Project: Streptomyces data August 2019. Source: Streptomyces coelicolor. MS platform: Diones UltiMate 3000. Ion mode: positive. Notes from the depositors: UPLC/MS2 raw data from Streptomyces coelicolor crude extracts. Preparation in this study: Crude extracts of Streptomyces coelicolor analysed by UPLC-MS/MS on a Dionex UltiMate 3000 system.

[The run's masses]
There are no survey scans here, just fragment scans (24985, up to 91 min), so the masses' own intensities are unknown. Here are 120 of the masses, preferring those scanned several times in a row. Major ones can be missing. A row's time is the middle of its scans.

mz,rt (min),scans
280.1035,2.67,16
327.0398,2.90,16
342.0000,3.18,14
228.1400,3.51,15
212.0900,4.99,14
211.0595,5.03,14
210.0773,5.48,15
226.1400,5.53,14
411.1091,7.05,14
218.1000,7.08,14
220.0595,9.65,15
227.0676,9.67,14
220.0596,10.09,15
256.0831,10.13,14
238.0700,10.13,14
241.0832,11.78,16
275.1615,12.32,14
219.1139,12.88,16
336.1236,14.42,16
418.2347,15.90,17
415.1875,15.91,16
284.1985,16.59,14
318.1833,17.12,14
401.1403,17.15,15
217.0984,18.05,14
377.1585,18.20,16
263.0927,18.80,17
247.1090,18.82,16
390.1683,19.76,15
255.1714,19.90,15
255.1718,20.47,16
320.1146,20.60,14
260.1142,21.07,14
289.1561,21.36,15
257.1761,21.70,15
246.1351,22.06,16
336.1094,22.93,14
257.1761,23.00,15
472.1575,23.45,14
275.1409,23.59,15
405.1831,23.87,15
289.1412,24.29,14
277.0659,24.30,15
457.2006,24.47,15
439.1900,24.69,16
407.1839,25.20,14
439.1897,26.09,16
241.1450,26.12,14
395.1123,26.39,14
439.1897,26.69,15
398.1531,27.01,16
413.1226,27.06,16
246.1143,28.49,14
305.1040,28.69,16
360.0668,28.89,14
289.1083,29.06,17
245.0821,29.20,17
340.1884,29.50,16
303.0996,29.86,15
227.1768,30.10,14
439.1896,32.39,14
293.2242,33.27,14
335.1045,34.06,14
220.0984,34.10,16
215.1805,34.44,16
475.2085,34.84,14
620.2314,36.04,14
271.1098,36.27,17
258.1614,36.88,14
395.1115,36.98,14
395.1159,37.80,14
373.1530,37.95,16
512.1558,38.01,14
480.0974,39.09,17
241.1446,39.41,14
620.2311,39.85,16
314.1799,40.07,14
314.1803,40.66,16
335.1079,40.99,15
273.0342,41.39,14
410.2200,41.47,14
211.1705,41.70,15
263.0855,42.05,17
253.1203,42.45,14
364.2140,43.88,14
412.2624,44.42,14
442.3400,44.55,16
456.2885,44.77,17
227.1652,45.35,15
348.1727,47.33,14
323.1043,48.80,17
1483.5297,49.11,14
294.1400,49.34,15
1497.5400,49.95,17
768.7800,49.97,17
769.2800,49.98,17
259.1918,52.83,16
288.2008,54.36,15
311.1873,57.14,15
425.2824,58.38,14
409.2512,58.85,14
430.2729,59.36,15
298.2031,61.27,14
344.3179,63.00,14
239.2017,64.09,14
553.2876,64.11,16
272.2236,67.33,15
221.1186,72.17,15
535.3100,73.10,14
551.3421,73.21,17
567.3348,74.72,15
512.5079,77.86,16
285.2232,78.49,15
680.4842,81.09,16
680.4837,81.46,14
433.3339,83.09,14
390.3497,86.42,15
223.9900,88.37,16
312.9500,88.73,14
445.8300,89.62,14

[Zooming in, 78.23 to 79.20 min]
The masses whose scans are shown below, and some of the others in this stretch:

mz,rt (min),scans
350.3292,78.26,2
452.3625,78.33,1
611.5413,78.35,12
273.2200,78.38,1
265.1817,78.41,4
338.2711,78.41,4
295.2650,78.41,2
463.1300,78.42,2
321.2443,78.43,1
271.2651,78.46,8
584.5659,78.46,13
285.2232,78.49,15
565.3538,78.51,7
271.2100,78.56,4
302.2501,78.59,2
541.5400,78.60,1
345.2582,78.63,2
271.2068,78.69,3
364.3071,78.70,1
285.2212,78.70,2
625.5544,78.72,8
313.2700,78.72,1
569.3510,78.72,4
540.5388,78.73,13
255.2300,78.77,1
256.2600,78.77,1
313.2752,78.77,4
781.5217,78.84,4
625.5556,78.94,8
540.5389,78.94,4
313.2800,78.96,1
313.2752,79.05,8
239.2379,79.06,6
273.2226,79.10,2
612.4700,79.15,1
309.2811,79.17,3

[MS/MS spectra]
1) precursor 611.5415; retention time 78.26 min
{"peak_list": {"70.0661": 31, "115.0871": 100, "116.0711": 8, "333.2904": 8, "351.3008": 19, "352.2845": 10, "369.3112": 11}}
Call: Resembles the [M+H]+ spectrum of a known compound (CCCCCCCCCCCCCCC(=O)OC(CCCCCCC)CCCCCCC(=O)NC(CCCN)C(=O)O, m/z 597.5201); the precursor differs by +CH2. (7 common, 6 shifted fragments) Ion C36H71N2O5+, neutral C36H70N2O5. Suggests one more CH2 (methylated form or homolog). Treat the relationship as a lead only.
Peaks: 70.0661 = C4H8N+; 115.0871 = C5H11N2O+; 116.0711 = C5H10NO2+; 333.2904 = C21H37N2O+; 351.3008 = C21H39N2O2+; 352.2845 = C21H38NO3+; 369.3112 = C21H41N2O3+

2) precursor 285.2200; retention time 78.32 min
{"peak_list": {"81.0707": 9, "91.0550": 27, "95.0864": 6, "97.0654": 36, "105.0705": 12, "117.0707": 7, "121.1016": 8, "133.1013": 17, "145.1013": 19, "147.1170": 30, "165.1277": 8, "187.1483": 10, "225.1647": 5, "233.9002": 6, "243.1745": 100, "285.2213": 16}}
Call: Fragments with one fitting formula: 147.1170 C11H15+, 145.1013 C11H13+, 133.1013 C10H13+, 121.1016 C9H13+, 105.0705 C8H9+, 97.0654 C6H9O+, 95.0864 C7H11+, 91.0550 C7H7+, 81.0707 C6H9+. Formula: undetermined. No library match.

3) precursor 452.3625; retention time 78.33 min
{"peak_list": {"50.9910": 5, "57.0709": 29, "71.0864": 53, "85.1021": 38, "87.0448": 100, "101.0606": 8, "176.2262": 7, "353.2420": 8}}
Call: Fragments with one fitting formula: 101.0606 C5H9O2+, 87.0448 C4H7O2+, 85.1021 C6H13+, 71.0864 C5H11+, 57.0709 C4H9+. Formula: undetermined. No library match.

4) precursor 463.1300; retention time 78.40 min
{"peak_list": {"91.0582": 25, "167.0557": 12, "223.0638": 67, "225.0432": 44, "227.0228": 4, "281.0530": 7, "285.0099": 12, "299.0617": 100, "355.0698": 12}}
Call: Likely siloxane background ion. Confidence 0.90.

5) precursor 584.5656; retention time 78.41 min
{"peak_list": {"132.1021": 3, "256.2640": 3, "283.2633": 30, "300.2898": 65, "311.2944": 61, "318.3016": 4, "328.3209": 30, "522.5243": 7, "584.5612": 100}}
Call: Ion formula probably C36H74NO4+. Confidence 0.73.
Peaks: 132.1021 = C6H14NO2+; 256.2640 = C16H34NO+; 283.2633 = C18H35O2+; 300.2898 = C18H38NO2+; 311.2944 = C20H39O2+; 318.3016 = C18H40NO3+; 328.3209 = C20H42NO2+; 522.5243 = C34H68NO2+; 584.5612 = C36H74NO4+ (precursor)

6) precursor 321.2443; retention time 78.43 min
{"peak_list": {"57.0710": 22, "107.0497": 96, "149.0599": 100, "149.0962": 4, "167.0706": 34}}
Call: The ion is C20H33O3+. Confidence 1.00.
Peaks: 57.0710 = C4H9+; 107.0497 = C7H7O+; 149.0599 = C9H9O2+; 149.0962 = C10H13O+; 167.0706 = C9H11O3+

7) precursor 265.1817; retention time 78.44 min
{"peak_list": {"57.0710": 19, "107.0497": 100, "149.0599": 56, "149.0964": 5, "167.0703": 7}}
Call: Ion C16H25O3+, likely [M+H]+ of C16H24O3; structure open. Confidence 0.98.
Candidates for C16H24O3 [M+H]+, with the chance of each: 0.07 CCCCCCCOC(=O)CCc1ccc(O)cc1 (in silico); 0.04 propyl 3-(3-tert-butyl-4-hydroxyphenyl)propanoate, CCCOC(=O)CCc1ccc(O)c(C(C)(C)C)c1; 0.89 not listed
Peaks: 57.0710 = C4H9+; 107.0497 = C7H7O+; 149.0599 = C9H9O2+; 149.0964 = C10H13O+; 167.0703 = C9H11O3+

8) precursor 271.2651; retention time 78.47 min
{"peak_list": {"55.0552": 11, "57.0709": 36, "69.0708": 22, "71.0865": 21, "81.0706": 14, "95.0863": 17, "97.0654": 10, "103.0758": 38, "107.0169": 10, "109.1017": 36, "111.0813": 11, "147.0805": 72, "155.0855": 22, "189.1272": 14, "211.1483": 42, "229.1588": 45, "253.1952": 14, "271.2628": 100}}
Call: Ion C17H35O2+, likely [M+H]+ of C17H34O2; structure open. Confidence 0.96. Class: Fatty Acyls.
Peaks: 55.0552 = C4H7+; 57.0709 = C4H9+; 69.0708 = C5H9+; 71.0865 = C5H11+; 81.0706 = C6H9+; 95.0863 = C7H11+; 97.0654 = C6H9O+; 103.0758 = C5H11O2+; 109.1017 = C8H13+; 111.0813 = C7H11O+; 271.2628 = C17H35O2+ (precursor)

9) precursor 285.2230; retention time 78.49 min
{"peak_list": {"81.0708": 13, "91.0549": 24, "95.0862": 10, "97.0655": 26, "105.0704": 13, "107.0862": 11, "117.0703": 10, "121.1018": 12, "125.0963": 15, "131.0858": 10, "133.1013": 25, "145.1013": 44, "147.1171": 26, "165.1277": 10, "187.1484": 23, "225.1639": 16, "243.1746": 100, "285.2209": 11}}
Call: The ion is C20H29O+. Confidence 0.99.
Peaks: 81.0708 = C6H9+; 91.0549 = C7H7+; 95.0862 = C7H11+; 97.0655 = C6H9O+; 105.0704 = C8H9+; 107.0862 = C8H11+; 117.0703 = C9H9+; 121.1018 = C9H13+; 125.0963 = C8H13O+; 131.0858 = C10H11+; 133.1013 = C10H13+; 145.1013 = C11H13+; 147.1171 = C11H15+; 165.1277 = C11H17O+; 187.1484 = C14H19+; 225.1639 = C17H21+; 243.1746 = C17H23O+; 285.2209 = C20H29O+ (precursor)

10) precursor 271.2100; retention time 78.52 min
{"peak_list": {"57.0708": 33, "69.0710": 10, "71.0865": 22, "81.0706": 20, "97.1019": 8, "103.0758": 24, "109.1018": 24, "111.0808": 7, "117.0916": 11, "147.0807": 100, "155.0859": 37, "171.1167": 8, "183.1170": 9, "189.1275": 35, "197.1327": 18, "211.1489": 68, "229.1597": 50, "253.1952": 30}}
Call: Ion formula probably C19H27O+. Confidence 0.78.
Peaks: 57.0708 = C4H9+; 69.0710 = C5H9+; 71.0865 = C5H11+; 81.0706 = C6H9+; 97.1019 = C7H13+; 109.1018 = C8H13+; 111.0808 = C7H11O+; 147.0807 = C10H11O+; 155.0859 = C12H11+; 171.1167 = C13H15+; 183.1170 = C14H15+; 189.1275 = C13H17O+; 197.1327 = C15H17+; 211.1489 = C16H19+; 229.1597 = C16H21O+; 253.1952 = C19H25+

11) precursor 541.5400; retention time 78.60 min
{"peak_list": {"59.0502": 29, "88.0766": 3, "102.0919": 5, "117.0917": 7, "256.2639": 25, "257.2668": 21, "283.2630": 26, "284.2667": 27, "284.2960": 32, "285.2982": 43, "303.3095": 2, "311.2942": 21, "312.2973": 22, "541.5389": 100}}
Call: Ion formula probably C34H70NO3+. What was isolated is the M+1 isotope of that ion. Confidence 0.90.

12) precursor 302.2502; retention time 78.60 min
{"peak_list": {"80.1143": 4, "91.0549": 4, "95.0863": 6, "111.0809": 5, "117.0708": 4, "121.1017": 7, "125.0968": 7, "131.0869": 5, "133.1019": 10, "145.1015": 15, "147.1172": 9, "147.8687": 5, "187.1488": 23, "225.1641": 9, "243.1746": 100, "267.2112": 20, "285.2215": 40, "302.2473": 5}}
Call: The ion is C20H32NO+. Confidence 0.99.
Peaks: 91.0549 = C7H7+; 95.0863 = C7H11+; 111.0809 = C7H11O+; 117.0708 = C9H9+; 121.1017 = C9H13+; 125.0968 = C8H13O+; 133.1019 = C10H13+; 145.1015 = C11H13+; 147.1172 = C11H15+; 187.1488 = C14H19+; 225.1641 = C17H21+; 243.1746 = C17H23O+; 267.2112 = C20H27+; 285.2215 = C20H29O+; 302.2473 = C20H32NO+ (precursor)

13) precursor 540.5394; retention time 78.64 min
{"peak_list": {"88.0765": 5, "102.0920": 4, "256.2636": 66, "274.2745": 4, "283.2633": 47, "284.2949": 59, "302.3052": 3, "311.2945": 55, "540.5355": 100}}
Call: The ion is C34H70NO3+. Confidence 0.99.
Peaks: 88.0765 = C4H10NO+; 102.0920 = C5H12NO+; 256.2636 = C16H34NO+; 274.2745 = C16H36NO2+; 283.2633 = C18H35O2+; 284.2949 = C18H38NO+; 302.3052 = C18H40NO2+; 311.2945 = C20H39O2+; 540.5355 = C34H70NO3+ (precursor)

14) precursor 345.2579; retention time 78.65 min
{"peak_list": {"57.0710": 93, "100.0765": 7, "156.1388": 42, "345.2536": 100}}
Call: Fragments with one fitting formula: 156.1388 C9H18NO+, 100.0765 C5H10NO+. Formula: undetermined. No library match.

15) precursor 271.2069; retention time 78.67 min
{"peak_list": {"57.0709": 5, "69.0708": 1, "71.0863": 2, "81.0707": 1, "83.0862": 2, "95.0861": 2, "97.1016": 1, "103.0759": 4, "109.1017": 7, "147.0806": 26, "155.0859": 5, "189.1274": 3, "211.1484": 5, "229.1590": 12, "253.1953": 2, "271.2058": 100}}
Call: The ion is C19H27O+. Confidence 0.99.
Peaks: 57.0709 = C4H9+; 69.0708 = C5H9+; 71.0863 = C5H11+; 81.0707 = C6H9+; 83.0862 = C6H11+; 95.0861 = C7H11+; 97.1016 = C7H13+; 109.1017 = C8H13+; 147.0806 = C10H11O+; 155.0859 = C12H11+; 189.1274 = C13H17O+; 211.1484 = C16H19+; 229.1590 = C16H21O+; 253.1953 = C19H25+; 271.2058 = C19H27O+ (precursor)

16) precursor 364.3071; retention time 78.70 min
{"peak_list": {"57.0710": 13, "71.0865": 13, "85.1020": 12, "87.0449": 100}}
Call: Ion formula probably C19H42NO5+. Confidence 0.83.
Peaks: 57.0710 = C4H9+; 71.0865 = C5H11+; 85.1020 = C6H13+; 87.0449 = C4H7O2+

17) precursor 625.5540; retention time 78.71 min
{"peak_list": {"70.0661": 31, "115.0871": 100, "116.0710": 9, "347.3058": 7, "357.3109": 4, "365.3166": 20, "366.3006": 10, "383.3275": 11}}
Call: Ion C37H73N2O5+, likely [M+H]+ of C37H72N2O5; structure open. Confidence 1.00.
Candidates for C37H72N2O5 [M+H]+, with the chance of each: 0.19 Ornithine-containing lipid, CC(C)CCCCCCCCCCCC(=O)OC(CCCCCCCCCCCC(C)C)CC(=O)NC(CCCN)C(=O)O; 0.05 CCCCCCCCCCCCCCC(CC(=O)NC(CCCN)C(=O)O)OC(=O)CCCCCCCCCCCC(C)C (in silico); 0.76 not listed
Peaks: 70.0661 = C4H8N+; 115.0871 = C5H11N2O+; 116.0710 = C5H10NO2+; 357.3109 = C20H41N2O3+; 365.3166 = C22H41N2O2+; 366.3006 = C22H40NO3+; 383.3275 = C22H43N2O3+

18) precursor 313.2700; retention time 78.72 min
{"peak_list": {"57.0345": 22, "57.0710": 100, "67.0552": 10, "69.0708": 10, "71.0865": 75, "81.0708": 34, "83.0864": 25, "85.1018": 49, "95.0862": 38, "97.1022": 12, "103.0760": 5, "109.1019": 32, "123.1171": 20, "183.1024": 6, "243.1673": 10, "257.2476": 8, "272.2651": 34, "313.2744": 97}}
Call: Fragments with one fitting formula: 109.1019 C8H13+, 103.0760 C5H11O2+, 97.1022 C7H13+, 95.0862 C7H11+, 85.1018 C6H13+, 83.0864 C6H11+, 81.0708 C6H9+, 71.0865 C5H11+, 69.0708 C5H9+, 67.0552 C5H7+, 57.0345 C3H5O+. Formula: undetermined. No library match.

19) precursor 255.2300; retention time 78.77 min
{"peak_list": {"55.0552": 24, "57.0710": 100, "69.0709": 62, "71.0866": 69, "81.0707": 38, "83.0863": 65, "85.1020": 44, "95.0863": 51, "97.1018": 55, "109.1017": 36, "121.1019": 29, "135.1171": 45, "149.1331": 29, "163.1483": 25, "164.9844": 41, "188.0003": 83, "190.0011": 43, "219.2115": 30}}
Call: Fragments with one fitting formula: 55.0552 C4H7+. Formula: undetermined. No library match.

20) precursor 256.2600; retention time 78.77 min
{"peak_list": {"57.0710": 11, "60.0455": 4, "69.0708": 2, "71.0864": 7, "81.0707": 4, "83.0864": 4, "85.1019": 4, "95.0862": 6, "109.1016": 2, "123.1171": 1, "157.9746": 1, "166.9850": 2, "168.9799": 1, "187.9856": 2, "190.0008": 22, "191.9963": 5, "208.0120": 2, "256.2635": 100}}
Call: Formula: undetermined. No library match.

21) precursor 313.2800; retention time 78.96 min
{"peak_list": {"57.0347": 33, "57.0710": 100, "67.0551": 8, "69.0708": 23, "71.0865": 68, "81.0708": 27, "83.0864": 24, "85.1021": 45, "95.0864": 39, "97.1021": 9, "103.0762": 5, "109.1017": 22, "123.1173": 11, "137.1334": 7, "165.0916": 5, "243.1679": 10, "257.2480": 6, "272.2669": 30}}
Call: Fragments with one fitting formula: 109.1017 C8H13+, 97.1021 C7H13+, 95.0864 C7H11+, 85.1021 C6H13+, 83.0864 C6H11+, 81.0708 C6H9+, 71.0865 C5H11+, 69.0708 C5H9+, 67.0551 C5H7+. Formula: undetermined. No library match.

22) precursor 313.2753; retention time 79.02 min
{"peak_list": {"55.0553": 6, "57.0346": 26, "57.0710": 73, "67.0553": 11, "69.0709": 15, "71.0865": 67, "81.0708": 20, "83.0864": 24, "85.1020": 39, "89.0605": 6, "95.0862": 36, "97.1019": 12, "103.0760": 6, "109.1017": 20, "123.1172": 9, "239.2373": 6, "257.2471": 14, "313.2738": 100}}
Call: The ion is C19H37O3+. Confidence 1.00. Class: Glycerolipids.
Peaks: 55.0553 = C4H7+; 57.0346 = C3H5O+; 57.0710 = C4H9+; 67.0553 = C5H7+; 69.0709 = C5H9+; 71.0865 = C5H11+; 81.0708 = C6H9+; 83.0864 = C6H11+; 85.1020 = C6H13+; 95.0862 = C7H11+; 97.1019 = C7H13+; 103.0760 = C5H11O2+; 109.1017 = C8H13+; 123.1172 = C9H15+; 239.2373 = C16H31O+; 257.2471 = C16H33O2+; 313.2738 = C19H37O3+ (precursor)

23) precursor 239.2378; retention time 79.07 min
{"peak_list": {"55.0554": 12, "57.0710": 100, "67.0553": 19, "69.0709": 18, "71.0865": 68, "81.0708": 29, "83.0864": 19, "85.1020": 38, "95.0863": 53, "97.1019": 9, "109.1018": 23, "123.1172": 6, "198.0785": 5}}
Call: The ion is C16H31O+. Confidence 1.00.
Peaks: 57.0710 = C4H9+; 67.0553 = C5H7+; 69.0709 = C5H9+; 71.0865 = C5H11+; 81.0708 = C6H9+; 83.0864 = C6H11+; 85.1020 = C6H13+; 95.0863 = C7H11+; 97.1019 = C7H13+; 109.1018 = C8H13+; 123.1172 = C9H15+

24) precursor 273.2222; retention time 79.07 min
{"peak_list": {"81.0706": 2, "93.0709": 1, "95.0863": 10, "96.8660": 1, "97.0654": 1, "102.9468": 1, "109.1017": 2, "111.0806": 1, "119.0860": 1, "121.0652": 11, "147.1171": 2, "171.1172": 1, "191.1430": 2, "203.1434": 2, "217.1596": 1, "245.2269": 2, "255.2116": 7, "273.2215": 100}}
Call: The ion is C19H29O+. Confidence 1.00.
Peaks: 81.0706 = C6H9+; 93.0709 = C7H9+; 95.0863 = C7H11+; 97.0654 = C6H9O+; 109.1017 = C8H13+; 111.0806 = C7H11O+; 119.0860 = C9H11+; 121.0652 = C8H9O+; 147.1171 = C11H15+; 171.1172 = C13H15+; 191.1430 = C13H19O+; 203.1434 = C14H19O+; 217.1596 = C15H21O+; 245.2269 = C18H29+; 255.2116 = C19H27+; 273.2215 = C19H29O+ (precursor)

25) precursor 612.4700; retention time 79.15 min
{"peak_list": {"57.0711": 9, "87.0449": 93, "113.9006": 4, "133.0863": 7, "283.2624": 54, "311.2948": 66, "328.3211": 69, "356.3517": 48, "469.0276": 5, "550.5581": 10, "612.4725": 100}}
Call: Fragments with one fitting formula: 87.0449 C4H7O2+. Tentative formulas, best first: C31H66NO10+, score 0.40. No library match.

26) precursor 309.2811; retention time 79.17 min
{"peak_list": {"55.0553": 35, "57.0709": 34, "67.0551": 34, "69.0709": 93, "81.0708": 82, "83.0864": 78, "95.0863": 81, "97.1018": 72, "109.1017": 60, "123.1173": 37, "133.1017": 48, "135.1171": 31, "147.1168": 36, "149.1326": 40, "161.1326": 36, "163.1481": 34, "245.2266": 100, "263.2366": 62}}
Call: Ion C20H37O2+, likely [M+H]+ of C20H36O2; structure open. Confidence 0.70. Class: Fatty Acyls.
Peaks: 55.0553 = C4H7+; 57.0709 = C4H9+; 67.0551 = C5H7+; 69.0709 = C5H9+; 81.0708 = C6H9+; 83.0864 = C6H11+; 95.0863 = C7H11+; 97.1018 = C7H13+; 109.1017 = C8H13+; 123.1173 = C9H15+; 133.1017 = C10H13+; 135.1171 = C10H15+; 147.1168 = C11H15+; 149.1326 = C11H17+; 161.1326 = C12H17+; 163.1481 = C12H19+; 245.2266 = C18H29+; 263.2366 = C18H31O+

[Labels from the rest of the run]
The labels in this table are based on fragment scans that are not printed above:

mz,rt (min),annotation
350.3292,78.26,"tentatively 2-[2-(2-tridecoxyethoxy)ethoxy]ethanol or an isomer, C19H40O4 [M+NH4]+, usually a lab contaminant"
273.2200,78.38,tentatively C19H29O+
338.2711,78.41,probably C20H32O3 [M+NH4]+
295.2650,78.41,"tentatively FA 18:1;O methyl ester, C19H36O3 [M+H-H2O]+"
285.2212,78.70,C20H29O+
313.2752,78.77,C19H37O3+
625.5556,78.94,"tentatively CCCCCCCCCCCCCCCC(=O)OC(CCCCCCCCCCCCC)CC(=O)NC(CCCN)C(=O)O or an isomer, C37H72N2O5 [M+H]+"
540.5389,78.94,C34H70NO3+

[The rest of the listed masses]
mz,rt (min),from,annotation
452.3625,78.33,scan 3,unlabelled
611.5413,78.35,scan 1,probably C36H70N2O5 [M+H]+
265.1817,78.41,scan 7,probably C16H24O3 [M+H]+
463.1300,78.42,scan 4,probably a siloxane background ion
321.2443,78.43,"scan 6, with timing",probably [M+H]+ of the molecule that gives 338.2711 (C20H32O3)
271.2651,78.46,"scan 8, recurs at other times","probably C17H34O2 [M+H]+ (perhaps background, or a peak's tail)"
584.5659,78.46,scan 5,tentatively C36H74NO4+
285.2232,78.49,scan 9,C20H29O+
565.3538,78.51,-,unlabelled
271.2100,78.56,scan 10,tentatively C19H27O+
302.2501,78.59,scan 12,C20H32NO+
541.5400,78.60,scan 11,perhaps an isotope peak of C34H70NO3+
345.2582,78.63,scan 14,unlabelled
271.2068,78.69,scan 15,C19H27O+
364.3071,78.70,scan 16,tentatively C19H42NO5+
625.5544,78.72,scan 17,probably C37H72N2O5 [M+H]+
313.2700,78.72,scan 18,unlabelled
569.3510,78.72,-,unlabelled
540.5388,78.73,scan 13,C34H70NO3+
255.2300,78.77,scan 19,unlabelled
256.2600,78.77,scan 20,unlabelled
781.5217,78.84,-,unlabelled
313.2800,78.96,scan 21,unlabelled
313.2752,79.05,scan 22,C19H37O3+
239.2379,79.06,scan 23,C16H31O+
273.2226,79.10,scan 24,C19H29O+
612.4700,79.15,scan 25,unlabelled
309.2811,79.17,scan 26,probably C20H36O2 [M+H]+

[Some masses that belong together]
- At 78.41 min, 2 masses probably come from one molecule, C20H32O3: 338.2711 [M+NH4]+ and 321.2443 [M+H]+.